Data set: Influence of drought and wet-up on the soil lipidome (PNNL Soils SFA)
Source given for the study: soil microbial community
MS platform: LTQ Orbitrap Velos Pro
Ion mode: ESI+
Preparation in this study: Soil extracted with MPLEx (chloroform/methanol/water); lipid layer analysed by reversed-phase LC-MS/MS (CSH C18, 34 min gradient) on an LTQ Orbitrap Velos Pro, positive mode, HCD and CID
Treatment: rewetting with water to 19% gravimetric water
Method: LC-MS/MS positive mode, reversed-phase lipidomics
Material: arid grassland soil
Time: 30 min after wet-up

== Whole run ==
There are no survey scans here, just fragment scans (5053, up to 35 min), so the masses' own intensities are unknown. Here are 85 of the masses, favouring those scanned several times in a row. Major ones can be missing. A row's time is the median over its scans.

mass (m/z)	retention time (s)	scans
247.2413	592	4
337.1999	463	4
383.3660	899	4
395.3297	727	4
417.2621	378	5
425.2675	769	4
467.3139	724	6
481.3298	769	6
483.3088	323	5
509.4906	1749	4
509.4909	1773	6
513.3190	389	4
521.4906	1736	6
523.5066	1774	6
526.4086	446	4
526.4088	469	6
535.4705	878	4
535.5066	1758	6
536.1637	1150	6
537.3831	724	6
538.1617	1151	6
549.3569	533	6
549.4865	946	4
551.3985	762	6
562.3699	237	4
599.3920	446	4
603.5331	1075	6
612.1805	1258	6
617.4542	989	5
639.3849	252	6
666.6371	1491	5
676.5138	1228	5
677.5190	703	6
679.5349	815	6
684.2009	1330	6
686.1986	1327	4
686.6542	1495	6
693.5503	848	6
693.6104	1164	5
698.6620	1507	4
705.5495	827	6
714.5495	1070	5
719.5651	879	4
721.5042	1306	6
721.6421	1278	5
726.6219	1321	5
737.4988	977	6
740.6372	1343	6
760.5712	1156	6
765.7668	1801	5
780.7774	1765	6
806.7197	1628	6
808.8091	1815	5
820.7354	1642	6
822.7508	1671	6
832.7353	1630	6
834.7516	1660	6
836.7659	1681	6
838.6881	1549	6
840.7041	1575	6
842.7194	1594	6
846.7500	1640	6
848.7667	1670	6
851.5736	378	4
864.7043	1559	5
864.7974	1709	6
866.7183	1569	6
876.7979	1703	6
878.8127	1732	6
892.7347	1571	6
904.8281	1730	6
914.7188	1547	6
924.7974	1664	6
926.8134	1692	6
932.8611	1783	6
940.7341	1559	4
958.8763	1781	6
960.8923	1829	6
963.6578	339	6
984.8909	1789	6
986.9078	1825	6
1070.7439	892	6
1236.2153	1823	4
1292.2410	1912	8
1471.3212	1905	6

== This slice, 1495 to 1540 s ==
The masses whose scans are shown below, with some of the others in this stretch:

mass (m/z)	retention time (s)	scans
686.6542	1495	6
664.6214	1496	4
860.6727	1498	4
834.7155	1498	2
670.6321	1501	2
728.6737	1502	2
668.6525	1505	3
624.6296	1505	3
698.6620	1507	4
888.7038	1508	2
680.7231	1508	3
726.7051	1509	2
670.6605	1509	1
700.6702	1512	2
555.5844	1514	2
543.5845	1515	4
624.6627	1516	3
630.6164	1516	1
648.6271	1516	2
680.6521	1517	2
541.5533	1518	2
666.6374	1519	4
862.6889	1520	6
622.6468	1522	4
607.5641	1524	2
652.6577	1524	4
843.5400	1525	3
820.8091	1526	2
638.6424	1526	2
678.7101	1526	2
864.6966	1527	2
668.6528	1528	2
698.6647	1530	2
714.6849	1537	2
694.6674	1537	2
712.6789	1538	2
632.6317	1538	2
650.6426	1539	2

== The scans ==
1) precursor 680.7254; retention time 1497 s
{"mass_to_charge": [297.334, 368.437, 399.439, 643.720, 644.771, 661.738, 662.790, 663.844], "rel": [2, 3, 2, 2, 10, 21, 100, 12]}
Reads as inorganic or metal-containing ion.

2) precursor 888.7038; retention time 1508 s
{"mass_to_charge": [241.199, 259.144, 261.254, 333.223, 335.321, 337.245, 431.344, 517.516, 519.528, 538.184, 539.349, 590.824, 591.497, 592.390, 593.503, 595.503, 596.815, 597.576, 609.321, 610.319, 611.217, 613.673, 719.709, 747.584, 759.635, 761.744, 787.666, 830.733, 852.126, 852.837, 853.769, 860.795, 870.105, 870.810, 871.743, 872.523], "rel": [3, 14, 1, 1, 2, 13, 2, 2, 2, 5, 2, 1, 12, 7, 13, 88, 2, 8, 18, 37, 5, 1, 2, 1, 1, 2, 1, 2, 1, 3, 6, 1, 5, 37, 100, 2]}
Best ion formula, uncertain: C57H94NO6+. Some main peaks are unassigned, so the spectrum may be mixed.

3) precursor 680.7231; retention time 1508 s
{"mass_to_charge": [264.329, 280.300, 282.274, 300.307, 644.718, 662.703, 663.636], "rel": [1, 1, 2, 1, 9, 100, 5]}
Reads as inorganic or metal-containing ion.

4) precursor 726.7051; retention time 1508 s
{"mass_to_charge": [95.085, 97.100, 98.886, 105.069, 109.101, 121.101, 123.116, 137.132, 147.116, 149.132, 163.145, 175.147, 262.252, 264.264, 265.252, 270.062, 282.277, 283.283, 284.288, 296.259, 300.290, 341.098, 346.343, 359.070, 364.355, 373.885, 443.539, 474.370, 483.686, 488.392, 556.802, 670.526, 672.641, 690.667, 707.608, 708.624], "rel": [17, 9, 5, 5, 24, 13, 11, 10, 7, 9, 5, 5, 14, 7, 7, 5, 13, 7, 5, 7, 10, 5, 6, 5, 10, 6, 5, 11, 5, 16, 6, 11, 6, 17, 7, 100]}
By mass alone: 149.132 C11H17+, 147.116 C11H15+, 137.132 C10H17+, 123.116 C9H15+, 121.101 C9H13+, 109.101 C8H13+, 105.069 C8H9+, 97.100 C7H13+, 95.085 C7H11+. Formula: undetermined. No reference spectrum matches.

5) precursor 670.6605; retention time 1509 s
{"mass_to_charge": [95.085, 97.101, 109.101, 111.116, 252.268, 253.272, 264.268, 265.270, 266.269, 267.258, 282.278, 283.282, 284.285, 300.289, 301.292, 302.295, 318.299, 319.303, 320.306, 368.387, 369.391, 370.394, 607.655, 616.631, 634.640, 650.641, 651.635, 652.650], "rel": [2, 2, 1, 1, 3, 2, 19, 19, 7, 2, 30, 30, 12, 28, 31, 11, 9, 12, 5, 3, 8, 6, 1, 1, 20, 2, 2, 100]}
Best ion formula, uncertain: C42H86NO4+. What was isolated is the M+2 isotope of that ion.

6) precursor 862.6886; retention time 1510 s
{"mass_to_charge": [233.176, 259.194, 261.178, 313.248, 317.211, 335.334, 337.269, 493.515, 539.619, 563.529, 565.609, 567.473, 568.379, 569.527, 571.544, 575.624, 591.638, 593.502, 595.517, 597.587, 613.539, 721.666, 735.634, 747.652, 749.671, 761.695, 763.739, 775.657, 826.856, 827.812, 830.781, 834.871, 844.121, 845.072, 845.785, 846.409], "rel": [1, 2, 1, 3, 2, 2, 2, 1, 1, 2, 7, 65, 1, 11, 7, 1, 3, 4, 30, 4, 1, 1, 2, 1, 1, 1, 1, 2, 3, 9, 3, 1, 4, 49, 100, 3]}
Best ion formula, uncertain: C55H92NO6+. Some main peaks are unassigned, so the spectrum may be mixed.

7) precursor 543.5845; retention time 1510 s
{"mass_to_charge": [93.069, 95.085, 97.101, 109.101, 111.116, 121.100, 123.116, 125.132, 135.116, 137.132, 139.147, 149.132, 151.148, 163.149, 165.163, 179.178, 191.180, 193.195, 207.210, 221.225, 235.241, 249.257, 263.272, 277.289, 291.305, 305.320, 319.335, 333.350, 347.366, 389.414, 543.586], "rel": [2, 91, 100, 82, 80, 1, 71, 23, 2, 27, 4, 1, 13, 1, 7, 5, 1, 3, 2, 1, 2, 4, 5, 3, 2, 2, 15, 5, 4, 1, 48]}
Best ion formula, uncertain: C39H75+.
Annotated peaks: m/z 95.085 C7H11+ | m/z 97.101 C7H13+ | m/z 109.101 C8H13+ | m/z 111.116 C8H15+ | m/z 123.116 C9H15+ | m/z 125.132 C9H17+ | m/z 137.132 C10H17+ | m/z 151.148 C11H19+ | m/z 165.163 C12H21+ | m/z 179.178 C13H23+ | m/z 263.272 C19H35+ | m/z 319.335 C23H43+ | m/z 333.350 C24H45+ | m/z 347.366 C25H47+ | m/z 543.586 C39H75+ (precursor)

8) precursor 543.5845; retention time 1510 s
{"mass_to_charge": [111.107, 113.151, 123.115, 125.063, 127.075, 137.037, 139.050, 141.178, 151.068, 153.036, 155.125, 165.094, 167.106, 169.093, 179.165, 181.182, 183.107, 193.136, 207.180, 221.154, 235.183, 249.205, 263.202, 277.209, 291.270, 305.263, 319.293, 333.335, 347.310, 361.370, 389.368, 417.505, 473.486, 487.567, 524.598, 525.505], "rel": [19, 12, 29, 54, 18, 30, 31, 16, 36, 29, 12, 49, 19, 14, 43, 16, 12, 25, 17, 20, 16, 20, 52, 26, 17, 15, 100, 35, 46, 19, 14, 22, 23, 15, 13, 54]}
Best ion formula, uncertain: C39H75+. A better scan would help confirm this. Some main peaks are unassigned, so the spectrum may be mixed.

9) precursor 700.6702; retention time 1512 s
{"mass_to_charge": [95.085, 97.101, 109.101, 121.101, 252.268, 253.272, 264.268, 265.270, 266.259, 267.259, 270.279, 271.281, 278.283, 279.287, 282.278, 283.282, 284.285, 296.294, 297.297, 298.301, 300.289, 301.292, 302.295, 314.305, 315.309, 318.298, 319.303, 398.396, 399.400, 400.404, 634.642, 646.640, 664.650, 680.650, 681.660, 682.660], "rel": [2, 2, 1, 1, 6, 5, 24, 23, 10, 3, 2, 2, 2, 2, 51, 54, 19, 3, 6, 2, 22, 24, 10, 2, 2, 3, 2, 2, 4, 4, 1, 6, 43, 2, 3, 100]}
Best ion formula, uncertain: C43H88NO5+. What was isolated is the M+2 isotope of that ion.

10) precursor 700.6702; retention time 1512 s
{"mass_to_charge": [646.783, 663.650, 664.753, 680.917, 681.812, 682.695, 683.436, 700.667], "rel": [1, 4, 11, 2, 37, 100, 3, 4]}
Best ion formula, uncertain: C43H88NO5+. What was isolated is the M+2 isotope of that ion.

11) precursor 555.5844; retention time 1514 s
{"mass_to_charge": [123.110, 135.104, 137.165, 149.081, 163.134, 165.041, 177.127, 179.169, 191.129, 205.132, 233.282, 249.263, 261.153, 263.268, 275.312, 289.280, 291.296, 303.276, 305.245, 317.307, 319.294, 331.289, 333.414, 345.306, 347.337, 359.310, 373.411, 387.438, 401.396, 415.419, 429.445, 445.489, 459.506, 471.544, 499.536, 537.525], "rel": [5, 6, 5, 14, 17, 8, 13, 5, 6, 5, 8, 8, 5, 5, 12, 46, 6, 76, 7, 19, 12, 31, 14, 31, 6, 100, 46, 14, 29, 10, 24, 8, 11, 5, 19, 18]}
Composition C40H75+; not identified further. A better scan would help confirm this. Some main peaks are unassigned, so the spectrum may be mixed.

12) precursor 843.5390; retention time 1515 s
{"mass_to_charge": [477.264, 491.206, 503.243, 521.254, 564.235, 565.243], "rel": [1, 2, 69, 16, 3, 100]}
Best ion formula, uncertain: C53H71N4O5+.
Annotated peaks: m/z 503.243 C32H31N4O2+ | m/z 521.254 C32H33N4O3+ | m/z 565.243 C33H33N4O5+

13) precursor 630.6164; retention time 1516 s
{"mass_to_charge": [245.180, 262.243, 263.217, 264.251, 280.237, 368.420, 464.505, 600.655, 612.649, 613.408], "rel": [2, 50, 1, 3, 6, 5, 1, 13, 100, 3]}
Best ion formula, uncertain: C42H80NO2+. A better scan would help confirm this. Some main peaks are unassigned, so the spectrum may be mixed.

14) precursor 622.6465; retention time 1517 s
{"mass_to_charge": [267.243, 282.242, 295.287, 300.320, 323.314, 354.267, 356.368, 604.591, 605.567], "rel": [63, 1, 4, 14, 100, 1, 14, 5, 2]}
Best ion formula, uncertain: C41H84NO2+. A better scan would help confirm this. Some main peaks are unassigned, so the spectrum may be mixed.

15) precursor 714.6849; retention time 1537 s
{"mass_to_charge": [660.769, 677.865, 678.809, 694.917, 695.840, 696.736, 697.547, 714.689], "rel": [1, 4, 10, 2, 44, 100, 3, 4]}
Best ion formula, uncertain: C44H90NO5+. What was isolated is the M+2 isotope of that ion.

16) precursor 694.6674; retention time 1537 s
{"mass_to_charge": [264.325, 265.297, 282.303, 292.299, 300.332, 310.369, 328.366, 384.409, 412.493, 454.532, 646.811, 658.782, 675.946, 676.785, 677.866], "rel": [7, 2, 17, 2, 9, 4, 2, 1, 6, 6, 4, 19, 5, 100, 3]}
Composition C44H88NO4+; not identified further. A better scan would help confirm this. Some main peaks are unassigned, so the spectrum may be mixed.

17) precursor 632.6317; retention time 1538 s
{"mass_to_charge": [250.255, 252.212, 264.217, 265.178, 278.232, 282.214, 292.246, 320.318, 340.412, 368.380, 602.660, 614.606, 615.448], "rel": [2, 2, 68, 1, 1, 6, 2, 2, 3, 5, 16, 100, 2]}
Best ion formula, uncertain: C42H82NO2+. A better scan would help confirm this. Some main peaks are unassigned, so the spectrum may be mixed.

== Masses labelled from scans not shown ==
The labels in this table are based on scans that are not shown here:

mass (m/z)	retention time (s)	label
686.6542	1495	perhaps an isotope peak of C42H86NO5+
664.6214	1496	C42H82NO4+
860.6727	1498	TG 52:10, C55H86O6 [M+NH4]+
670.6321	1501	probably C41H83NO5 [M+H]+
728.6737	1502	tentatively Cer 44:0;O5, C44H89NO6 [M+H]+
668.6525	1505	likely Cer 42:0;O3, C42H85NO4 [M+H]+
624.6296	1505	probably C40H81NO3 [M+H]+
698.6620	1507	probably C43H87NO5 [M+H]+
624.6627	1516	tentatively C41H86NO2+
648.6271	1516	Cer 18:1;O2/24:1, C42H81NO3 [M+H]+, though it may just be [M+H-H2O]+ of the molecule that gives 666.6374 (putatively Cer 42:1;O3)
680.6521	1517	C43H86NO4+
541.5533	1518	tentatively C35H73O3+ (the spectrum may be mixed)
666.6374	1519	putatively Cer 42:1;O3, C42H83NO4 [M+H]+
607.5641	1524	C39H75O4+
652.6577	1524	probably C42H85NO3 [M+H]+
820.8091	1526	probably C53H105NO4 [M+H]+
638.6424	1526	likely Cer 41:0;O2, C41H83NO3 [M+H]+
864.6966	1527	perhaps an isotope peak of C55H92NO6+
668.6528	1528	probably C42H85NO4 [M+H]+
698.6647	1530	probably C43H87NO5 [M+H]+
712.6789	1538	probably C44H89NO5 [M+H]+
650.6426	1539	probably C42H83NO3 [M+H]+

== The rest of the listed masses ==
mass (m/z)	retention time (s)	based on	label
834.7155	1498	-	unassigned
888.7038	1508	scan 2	tentatively C57H94NO6+ (the spectrum may be mixed)
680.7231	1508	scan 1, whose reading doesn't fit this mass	unassigned
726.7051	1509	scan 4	unassigned
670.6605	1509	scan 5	perhaps an isotope peak of C42H86NO4+
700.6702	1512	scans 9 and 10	perhaps an isotope peak of C43H88NO5+
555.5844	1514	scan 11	probably C40H75+ (the spectrum may be mixed)
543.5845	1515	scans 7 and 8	tentatively C39H75+
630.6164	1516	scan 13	tentatively C42H80NO2+ (the spectrum may be mixed)
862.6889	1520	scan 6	tentatively C55H92NO6+ (the spectrum may be mixed)
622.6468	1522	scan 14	tentatively C41H84NO2+ (the spectrum may be mixed)
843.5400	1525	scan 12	tentatively C53H71N4O5+
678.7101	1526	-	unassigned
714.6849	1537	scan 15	perhaps an isotope peak of C44H90NO5+
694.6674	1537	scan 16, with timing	probably [M+H-H2O]+ of the molecule that gives 712.6789 (C44H89NO5)
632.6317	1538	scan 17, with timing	probably [M+H-H2O]+ of the molecule that gives 650.6426 (C42H83NO3)

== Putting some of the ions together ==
- At 1538 s, 2 masses probably come from one molecule, C44H89NO5: 712.6789 [M+H]+ and 694.6674 [M+H-H2O]+.
- At 1539 s, 2 masses probably come from one molecule, C42H83NO3: 650.6426 [M+H]+ and 632.6317 [M+H-H2O]+.